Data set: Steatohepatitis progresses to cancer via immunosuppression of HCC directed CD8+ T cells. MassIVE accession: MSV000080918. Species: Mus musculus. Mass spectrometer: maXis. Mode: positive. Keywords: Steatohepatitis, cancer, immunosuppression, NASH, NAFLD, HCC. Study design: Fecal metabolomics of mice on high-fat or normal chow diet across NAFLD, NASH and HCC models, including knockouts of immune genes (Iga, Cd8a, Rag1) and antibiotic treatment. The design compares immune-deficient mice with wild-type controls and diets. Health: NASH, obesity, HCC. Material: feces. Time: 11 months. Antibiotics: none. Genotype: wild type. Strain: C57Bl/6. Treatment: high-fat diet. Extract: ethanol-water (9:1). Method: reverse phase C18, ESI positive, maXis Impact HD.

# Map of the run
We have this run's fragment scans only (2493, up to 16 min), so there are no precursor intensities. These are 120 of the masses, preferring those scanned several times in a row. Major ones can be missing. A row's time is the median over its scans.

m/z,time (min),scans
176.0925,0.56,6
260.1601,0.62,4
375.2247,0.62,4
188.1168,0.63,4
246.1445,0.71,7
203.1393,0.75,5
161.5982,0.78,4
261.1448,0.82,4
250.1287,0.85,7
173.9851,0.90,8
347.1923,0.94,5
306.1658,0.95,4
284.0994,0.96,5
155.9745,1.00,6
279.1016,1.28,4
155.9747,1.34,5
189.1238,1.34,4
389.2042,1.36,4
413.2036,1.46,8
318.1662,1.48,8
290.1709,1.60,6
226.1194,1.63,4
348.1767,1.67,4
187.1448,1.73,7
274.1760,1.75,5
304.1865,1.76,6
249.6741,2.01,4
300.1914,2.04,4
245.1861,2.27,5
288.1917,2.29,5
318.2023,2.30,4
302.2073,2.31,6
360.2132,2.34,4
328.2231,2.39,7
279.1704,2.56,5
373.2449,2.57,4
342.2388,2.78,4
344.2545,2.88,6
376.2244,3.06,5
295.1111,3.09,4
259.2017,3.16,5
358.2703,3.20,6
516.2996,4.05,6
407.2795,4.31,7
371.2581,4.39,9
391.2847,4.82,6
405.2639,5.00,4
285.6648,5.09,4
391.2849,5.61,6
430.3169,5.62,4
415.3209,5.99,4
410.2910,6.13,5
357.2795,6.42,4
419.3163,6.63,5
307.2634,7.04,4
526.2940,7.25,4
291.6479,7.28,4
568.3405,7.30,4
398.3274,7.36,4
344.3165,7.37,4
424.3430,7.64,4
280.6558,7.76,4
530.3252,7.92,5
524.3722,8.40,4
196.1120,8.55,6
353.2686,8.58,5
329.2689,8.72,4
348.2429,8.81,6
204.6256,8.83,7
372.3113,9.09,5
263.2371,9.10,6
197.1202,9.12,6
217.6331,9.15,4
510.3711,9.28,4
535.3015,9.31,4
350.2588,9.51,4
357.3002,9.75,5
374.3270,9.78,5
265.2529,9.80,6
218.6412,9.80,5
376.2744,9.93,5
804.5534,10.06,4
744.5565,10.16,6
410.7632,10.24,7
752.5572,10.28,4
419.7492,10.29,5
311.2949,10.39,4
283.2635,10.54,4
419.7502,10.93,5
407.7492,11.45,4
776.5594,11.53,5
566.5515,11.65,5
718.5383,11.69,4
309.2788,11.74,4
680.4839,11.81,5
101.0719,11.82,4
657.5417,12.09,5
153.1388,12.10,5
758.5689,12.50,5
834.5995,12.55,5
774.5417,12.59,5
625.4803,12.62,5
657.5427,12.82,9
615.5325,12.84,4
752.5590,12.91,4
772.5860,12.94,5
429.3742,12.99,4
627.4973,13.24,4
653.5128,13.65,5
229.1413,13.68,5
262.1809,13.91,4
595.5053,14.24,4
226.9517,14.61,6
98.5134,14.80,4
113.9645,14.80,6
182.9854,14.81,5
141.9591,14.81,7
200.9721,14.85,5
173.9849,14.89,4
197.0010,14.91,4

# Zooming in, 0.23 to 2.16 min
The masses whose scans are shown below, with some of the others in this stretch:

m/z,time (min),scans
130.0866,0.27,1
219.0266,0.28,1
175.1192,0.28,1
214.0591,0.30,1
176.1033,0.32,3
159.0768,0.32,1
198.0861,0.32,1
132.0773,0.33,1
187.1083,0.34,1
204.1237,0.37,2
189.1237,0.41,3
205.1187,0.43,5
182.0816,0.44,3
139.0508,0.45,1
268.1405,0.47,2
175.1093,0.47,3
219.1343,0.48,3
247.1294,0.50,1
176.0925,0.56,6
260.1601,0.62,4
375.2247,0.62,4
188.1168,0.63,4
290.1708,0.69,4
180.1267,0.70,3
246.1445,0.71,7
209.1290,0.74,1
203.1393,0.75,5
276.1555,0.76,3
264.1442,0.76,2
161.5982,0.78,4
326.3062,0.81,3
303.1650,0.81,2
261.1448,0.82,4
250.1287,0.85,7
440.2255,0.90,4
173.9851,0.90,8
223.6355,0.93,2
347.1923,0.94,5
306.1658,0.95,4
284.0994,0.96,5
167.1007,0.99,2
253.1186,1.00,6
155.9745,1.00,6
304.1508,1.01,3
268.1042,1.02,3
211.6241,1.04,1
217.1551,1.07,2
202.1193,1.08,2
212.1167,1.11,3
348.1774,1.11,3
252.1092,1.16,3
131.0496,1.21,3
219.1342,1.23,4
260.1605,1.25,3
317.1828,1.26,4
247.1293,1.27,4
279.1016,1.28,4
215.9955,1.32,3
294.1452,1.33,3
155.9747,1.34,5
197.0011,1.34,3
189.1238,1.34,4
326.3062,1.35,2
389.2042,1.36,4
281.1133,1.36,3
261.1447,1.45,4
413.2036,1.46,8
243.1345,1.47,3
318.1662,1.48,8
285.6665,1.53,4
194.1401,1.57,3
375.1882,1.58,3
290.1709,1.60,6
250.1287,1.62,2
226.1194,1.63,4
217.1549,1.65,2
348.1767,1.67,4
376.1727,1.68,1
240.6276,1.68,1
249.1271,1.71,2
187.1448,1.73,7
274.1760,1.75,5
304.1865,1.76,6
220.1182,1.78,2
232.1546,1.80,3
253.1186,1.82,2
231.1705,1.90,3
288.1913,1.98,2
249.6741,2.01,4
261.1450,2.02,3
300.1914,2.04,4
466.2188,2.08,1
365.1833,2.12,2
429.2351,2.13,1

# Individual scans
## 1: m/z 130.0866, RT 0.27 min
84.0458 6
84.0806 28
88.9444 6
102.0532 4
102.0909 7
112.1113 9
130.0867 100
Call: Ion C6H12NO2+, likely [M+H]+ of C6H11NO2; structure open. Likely class: Carboxylic acids and derivatives.
Assigned peaks: m/z 84.0806 C5H10N+; m/z 102.0909 C5H12NO+; m/z 130.0867 precursor

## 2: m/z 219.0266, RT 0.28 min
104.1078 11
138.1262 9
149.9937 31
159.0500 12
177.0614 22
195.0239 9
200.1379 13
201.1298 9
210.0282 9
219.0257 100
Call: Likely inorganic or metal-containing ion. This scan alone may not settle the call.

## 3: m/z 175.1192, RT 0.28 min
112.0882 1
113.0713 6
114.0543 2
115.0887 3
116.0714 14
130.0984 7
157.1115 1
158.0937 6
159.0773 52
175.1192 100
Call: Composition C6H15N4O2+; not identified further.

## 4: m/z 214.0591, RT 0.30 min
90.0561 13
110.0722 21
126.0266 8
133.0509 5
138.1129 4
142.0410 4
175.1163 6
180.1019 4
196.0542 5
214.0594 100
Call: Best ion formula, uncertain: C6H13KN3O3+. This ion alone may not settle the call.

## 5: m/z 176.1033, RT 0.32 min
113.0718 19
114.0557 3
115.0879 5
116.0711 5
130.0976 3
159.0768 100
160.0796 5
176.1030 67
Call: [M+H]+ of Citrulline (C6H13N3O3); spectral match. NC(=O)NCCCC(N)C(=O)O. Class: Organic acids and derivatives / Carboxylic acids and derivatives.
Assigned peaks: m/z 113.0718 C5H9N2O+; m/z 114.0557 C5H8NO2+; m/z 115.0879 C5H11N2O+; m/z 116.0711 C5H10NO2+ from *CCCC(N)C(=O)O; m/z 130.0976 C5H12N3O+; m/z 159.0768 C6H11N2O3+; m/z 176.1030 precursor

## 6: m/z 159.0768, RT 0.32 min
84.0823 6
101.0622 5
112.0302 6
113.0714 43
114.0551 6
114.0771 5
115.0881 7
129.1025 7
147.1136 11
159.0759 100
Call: Comes out with scan 5, and together they fit one molecule, C6H13N3O3, as [M+H]+ there and [M+H-NH3]+ here. So this ion is probably C6H11N2O3+.

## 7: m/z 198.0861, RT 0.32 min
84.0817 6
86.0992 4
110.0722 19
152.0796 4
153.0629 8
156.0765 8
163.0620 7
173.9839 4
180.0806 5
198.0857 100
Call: Losses from the precursor: C2H2O to 156.0765. No confident formula. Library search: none.

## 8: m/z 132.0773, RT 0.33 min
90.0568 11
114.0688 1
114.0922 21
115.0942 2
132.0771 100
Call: Best ion formula, uncertain: C4H10N3O2+. This scan alone may not settle the call.

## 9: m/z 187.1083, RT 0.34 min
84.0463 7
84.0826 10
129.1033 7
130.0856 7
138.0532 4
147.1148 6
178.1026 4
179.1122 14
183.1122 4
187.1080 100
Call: Best ion formula, uncertain: C8H15N2O3+. This scan alone may not settle the call.

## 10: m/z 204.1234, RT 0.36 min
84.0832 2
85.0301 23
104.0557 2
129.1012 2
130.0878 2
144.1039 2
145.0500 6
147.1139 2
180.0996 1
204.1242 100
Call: Composition C9H18NO4+; not identified further.

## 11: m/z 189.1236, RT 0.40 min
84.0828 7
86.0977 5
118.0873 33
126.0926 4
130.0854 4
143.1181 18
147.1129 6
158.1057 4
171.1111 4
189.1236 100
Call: Ion C8H17N2O3+, likely [M+H]+ of C8H16N2O3; structure open. This scan alone may not settle the call.
Assigned peaks: m/z 86.0977 C5H12N+; m/z 118.0873 C5H12NO2+; m/z 126.0926 C7H12NO+; m/z 143.1181 C7H15N2O+; m/z 147.1129 C6H15N2O2+; m/z 189.1236 precursor

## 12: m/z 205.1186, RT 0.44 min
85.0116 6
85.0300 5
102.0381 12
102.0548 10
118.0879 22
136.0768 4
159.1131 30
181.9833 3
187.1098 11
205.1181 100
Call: Ion C8H17N2O4+, likely [M+H]+ of C8H16N2O4; structure open.

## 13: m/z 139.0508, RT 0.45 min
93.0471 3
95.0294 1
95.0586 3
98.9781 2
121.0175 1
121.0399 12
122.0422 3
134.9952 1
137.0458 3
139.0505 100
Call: Composition C6H7N2O2+; not identified further. This scan alone may not settle the call.

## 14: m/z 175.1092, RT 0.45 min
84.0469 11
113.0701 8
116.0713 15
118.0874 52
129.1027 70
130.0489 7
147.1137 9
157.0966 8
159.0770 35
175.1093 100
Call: Losses from the precursor: CO to 147.1137, C3H9NO2 to 84.0469. Small ions: 159.0770 C6H11N2O3+, 147.1137 C6H15N2O2+, 129.1027 C6H13N2O+, 116.0713 C5H10NO2+. No confident formula. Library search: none.

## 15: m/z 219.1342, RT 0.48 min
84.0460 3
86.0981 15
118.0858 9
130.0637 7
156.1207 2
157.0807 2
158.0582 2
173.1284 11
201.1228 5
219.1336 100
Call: Best ion formula, uncertain: C9H19N2O4+.

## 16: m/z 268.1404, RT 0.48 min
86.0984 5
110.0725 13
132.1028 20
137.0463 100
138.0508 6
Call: Small ions: 137.0463 C5H5N4O+, 132.1028 C6H14NO2+. Tentative formulas, best first: C11H18N5O3+ 0.41. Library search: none.

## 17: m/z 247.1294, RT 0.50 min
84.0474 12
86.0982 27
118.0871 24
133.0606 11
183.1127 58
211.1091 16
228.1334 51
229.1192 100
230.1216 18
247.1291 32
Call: Composition C10H19N2O5+; not identified further. Likely class: Carboxylic acids and derivatives. This scan alone may not settle the call.
Assigned peaks: m/z 118.0871 C5H12NO2+; m/z 133.0606 C4H9N2O3+; m/z 183.1127 C9H15N2O2+; m/z 211.1091 C10H15N2O3+; m/z 229.1192 C10H17N2O4+; m/z 247.1291 precursor

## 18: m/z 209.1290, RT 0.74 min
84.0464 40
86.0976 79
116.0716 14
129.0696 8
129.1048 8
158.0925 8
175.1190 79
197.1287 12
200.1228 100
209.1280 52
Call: Best ion formula, uncertain: C11H17N2O2+. This ion alone may not settle the call. Some main peaks are unassigned, so the spectrum may be mixed.

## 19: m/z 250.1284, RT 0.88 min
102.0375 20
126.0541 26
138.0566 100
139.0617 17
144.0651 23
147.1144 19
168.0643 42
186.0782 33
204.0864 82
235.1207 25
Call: Best ion formula, uncertain: C10H20NO6+.

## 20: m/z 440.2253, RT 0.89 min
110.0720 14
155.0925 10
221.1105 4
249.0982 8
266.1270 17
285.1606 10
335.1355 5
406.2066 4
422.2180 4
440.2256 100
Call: Best ion formula, uncertain: C18H30N7O6+.
Assigned peaks: m/z 110.0720 C5H8N3+; m/z 155.0925 C6H11N4O+; m/z 266.1270 C13H18N2O4+•; m/z 335.1355 C15H19N4O5+; m/z 440.2256 precursor

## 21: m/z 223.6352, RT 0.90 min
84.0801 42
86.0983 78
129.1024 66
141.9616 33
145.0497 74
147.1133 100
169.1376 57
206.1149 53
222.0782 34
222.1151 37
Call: No confident formula. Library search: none.

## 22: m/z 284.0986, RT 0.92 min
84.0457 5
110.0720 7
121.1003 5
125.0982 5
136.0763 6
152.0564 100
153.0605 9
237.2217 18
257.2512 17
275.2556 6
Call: Ion C10H14N5O5+, likely [M+H]+ of C10H13N5O5; structure open. This scan alone may not settle the call.
Assigned peaks: m/z 110.0720 C5H8N3+; m/z 136.0763 C8H10NO+

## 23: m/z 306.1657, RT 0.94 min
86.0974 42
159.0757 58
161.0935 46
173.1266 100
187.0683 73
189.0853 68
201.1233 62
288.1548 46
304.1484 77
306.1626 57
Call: Losses from the precursor: H2O to 288.1548. No confident formula. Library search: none.

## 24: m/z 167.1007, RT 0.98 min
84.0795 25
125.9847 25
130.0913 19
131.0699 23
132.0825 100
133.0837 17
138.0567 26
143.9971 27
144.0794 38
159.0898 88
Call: No confident formula. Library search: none.

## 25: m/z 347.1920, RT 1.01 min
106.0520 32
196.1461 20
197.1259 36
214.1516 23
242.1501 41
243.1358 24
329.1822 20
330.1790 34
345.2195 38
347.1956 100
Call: Best ion formula, uncertain: C14H27N4O6+. This scan alone may not settle the call.
Assigned peaks: m/z 106.0520 C6H6N2+•; m/z 196.1461 C10H18N3O+; m/z 197.1259 C5H17N4O4+; m/z 242.1501 C11H20N3O3+; m/z 243.1358 C11H19N2O4+; m/z 329.1822 C14H25N4O5+; m/z 347.1956 precursor

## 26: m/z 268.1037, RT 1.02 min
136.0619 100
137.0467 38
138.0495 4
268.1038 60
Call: [M+H]+ of C10H13N5O4, probably Adenosine, Nc1ncnc2c1ncn2C1OC(CO)C(O)C1O. Likely class: Purine nucleosides.
Structure candidates for C10H13N5O4 [M+H]+, most likely first: 0.83 Adenosine, Nc1ncnc2c1ncn2C1OC(CO)C(O)C1O; 0.17 none of these
Assigned peaks: m/z 136.0619 C5H6N5+ protonated adenine; m/z 137.0467 C5H5N4O+; m/z 268.1038 precursor

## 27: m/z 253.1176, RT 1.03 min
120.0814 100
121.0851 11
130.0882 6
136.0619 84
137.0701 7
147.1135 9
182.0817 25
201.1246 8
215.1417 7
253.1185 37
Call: Ion C12H17N2O4+, likely [M+H]+ of C12H16N2O4; structure open. This scan alone may not settle the call.
Assigned peaks: m/z 120.0814 C8H10N+; m/z 136.0619 C4H10NO4+; m/z 182.0817 C9H12NO3+; m/z 253.1185 precursor

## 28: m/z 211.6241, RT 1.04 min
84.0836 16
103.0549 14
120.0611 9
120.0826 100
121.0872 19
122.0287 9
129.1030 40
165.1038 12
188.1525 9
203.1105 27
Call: No confident formula. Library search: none.

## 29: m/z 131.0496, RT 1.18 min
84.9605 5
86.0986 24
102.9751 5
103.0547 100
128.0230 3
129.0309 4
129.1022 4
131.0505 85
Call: Composition C9H7O+; not identified further.
Assigned peaks: m/z 103.0547 C8H7+; m/z 131.0505 precursor

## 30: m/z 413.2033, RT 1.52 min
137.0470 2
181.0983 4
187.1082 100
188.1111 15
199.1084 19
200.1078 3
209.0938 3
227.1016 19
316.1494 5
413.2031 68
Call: Ion C18H29N4O7+, likely [M+H]+ of C18H28N4O7; structure open. Likely class: Polypeptides.
Structure candidates for C18H28N4O7 [M+H]+, most likely first: 0.20 CC(NC(=O)C1CCCN1C(=O)C(CCC(=O)O)NC(=O)C1CCCN1)C(=O)O (in silico); 0.80 none of these
Assigned peaks: m/z 187.1082 C8H15N2O3+; m/z 199.1084 C9H15N2O3+; m/z 413.2031 precursor

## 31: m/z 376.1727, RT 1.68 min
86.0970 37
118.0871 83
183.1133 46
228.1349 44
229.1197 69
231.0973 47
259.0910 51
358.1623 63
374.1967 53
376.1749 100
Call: Ion C15H26N3O8+, likely [M+H]+ of C15H25N3O8; structure open.
Structure candidates for C15H25N3O8 [M+H]+, most likely first: 0.14 Glu-Glu-Val, CC(C)C(NC(=O)C(CCC(=O)O)NC(=O)C(N)CCC(=O)O)C(=O)O; 0.86 none of these
Assigned peaks: m/z 86.0970 C5H12N+; m/z 118.0871 C5H12NO2+; m/z 183.1133 C9H15N2O2+; m/z 228.1349 C10H18N3O3+; m/z 229.1197 C10H17N2O4+; m/z 358.1623 C15H24N3O7+; m/z 376.1749 precursor

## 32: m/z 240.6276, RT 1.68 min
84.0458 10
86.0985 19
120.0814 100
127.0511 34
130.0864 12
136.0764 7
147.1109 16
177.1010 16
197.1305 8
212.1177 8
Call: No confident formula. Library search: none.

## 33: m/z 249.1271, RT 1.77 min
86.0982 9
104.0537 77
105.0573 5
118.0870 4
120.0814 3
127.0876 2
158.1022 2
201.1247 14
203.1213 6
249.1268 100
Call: [M+H]+ of C10H20N2O3S. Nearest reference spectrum met-val, C(=O)(NC(C(=O)O)C(C)C)C(N)CCSC; the fit is partial, so an isomer is as likely.
Assigned peaks: m/z 104.0537 C4H10NS+; m/z 118.0870 C5H12NO2+; m/z 120.0814 C8H10N+; m/z 127.0876 C6H11N2O+; m/z 201.1247 C9H17N2O3+; m/z 203.1213 C9H19N2OS+; m/z 249.1268 precursor

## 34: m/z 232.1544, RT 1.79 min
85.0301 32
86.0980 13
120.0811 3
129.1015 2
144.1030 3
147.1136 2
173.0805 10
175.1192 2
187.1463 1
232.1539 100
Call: Level 3: CAR 4:0 | C11H21NO4 | [M+H]+.
Assigned peaks: m/z 120.0811 C8H10N+; m/z 144.1030 C7H14NO2+; m/z 232.1539 precursor

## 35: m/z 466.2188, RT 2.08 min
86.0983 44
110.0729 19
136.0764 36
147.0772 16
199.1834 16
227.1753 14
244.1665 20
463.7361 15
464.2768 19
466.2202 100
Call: Small ions: 147.0772 C5H11N2O3+, 136.0764 C8H10NO+. Possible markers: 136.0764 (tyrosine immonium). No confident formula. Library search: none.

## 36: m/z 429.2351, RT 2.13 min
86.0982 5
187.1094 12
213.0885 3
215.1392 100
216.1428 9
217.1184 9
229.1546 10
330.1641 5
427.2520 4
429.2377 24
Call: Ion C19H33N4O7+, likely [M+H]+ of C19H32N4O7; structure open.
Structure candidates for C19H32N4O7 [M+H]+, most likely first: 0.06 CC(C)C(N)C(=O)NC(CC(=O)O)C(=O)N1CCCC1C(=O)NC(C(=O)O)C(C)C (in silico); 0.06 CC(C)C(NC(=O)C1CCCN1C(=O)C(NC(=O)C(N)CC(=O)O)C(C)C)C(=O)O (in silico); 0.88 none of these
Assigned peaks: m/z 187.1094 C8H15N2O3+; m/z 215.1392 C10H19N2O3+; m/z 217.1184 C9H17N2O4+; m/z 229.1546 C11H21N2O3+; m/z 429.2377 precursor

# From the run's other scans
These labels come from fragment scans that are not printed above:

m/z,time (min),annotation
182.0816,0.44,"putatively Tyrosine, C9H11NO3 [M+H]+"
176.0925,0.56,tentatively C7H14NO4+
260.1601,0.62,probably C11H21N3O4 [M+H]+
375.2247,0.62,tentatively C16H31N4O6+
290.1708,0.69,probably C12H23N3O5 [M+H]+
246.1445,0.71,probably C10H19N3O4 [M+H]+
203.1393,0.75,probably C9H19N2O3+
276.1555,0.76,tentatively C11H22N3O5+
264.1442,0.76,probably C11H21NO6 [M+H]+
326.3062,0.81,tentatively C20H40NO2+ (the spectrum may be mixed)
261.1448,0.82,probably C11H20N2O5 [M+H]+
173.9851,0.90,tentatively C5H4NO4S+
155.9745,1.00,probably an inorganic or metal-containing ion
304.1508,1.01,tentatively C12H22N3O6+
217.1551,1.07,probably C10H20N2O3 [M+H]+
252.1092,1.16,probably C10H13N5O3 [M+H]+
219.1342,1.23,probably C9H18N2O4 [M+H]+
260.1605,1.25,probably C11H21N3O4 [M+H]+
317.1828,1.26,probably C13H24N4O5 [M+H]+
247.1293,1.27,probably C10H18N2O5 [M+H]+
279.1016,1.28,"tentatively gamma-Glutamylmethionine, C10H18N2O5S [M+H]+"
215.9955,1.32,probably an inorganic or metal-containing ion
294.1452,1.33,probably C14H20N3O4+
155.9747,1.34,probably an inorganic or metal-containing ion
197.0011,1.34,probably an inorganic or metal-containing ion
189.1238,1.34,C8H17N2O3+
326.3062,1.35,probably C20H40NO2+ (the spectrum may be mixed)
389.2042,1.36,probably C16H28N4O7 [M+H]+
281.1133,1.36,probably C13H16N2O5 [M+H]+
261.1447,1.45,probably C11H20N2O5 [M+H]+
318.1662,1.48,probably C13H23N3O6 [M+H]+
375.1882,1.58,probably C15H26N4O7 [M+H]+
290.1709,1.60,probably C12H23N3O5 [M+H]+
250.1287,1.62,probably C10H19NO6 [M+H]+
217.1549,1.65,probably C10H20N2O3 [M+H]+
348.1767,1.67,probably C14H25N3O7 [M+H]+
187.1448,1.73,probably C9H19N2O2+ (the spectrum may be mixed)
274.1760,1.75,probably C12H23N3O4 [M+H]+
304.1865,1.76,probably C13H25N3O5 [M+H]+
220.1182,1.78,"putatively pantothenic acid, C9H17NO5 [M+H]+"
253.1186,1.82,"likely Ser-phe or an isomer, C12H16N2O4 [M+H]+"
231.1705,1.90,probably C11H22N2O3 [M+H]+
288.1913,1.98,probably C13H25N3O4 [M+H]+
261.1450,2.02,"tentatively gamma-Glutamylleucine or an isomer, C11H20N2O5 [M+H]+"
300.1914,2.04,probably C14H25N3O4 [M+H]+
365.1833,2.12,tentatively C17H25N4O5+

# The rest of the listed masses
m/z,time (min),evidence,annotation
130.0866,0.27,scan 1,probably C6H11NO2 [M+H]+
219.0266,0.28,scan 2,probably an inorganic or metal-containing ion
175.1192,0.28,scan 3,probably C6H15N4O2+
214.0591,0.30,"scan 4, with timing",probably [M+K]+ of the molecule that gives 176.1033 (putatively Citrulline)
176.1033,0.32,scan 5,"putatively Citrulline, C6H13N3O3 [M+H]+"
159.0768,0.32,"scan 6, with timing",probably [M+H-NH3]+ of the molecule that gives 176.1033 (putatively Citrulline)
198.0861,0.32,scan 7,no label
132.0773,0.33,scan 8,tentatively C4H10N3O2+
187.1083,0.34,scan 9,tentatively C8H15N2O3+
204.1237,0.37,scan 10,probably C9H18NO4+
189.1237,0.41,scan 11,probably C8H16N2O3 [M+H]+
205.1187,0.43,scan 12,probably C8H16N2O4 [M+H]+
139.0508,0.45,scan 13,probably C6H7N2O2+
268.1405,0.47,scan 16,no label
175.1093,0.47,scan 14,no label
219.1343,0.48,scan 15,tentatively C9H19N2O4+
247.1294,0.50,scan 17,probably C10H19N2O5+
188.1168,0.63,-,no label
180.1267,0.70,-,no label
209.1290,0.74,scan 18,tentatively C11H17N2O2+ (the spectrum may be mixed)
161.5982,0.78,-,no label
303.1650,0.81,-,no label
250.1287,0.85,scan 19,tentatively C10H20NO6+
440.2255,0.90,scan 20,tentatively C18H30N7O6+
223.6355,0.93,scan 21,no label
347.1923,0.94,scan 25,tentatively C14H27N4O6+
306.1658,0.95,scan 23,no label
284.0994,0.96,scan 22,probably C10H13N5O5 [M+H]+
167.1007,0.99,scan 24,no label
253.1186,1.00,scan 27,probably C12H16N2O4 [M+H]+
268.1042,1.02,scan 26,"likely Adenosine, C10H13N5O4 [M+H]+"
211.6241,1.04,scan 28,no label
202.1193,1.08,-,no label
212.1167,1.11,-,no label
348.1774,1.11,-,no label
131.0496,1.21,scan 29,C9H7O+
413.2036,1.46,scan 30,probably C18H28N4O7 [M+H]+
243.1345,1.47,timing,probably [M+H-H2O]+ of the molecule that gives 261.1447 (C11H20N2O5)
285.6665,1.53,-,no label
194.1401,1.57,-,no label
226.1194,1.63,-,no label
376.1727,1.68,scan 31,probably C15H25N3O8 [M+H]+
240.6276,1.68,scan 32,no label
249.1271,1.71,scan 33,"tentatively met-val or an isomer, C10H20N2O3S [M+H]+"
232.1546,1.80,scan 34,"CAR 4:0, C11H21NO4 [M+H]+"
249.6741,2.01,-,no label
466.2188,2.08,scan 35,no label
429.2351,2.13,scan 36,probably C19H32N4O7 [M+H]+

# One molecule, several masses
- At 0.32 min, 3 masses probably come from one molecule, putatively Citrulline (C6H13N3O3): 176.1033 [M+H]+, 214.0591 [M+K]+ and 159.0768 [M+H-NH3]+.
- At 1.45 min, 2 masses probably come from one molecule, C11H20N2O5: 261.1447 [M+H]+ and 243.1345 [M+H-H2O]+.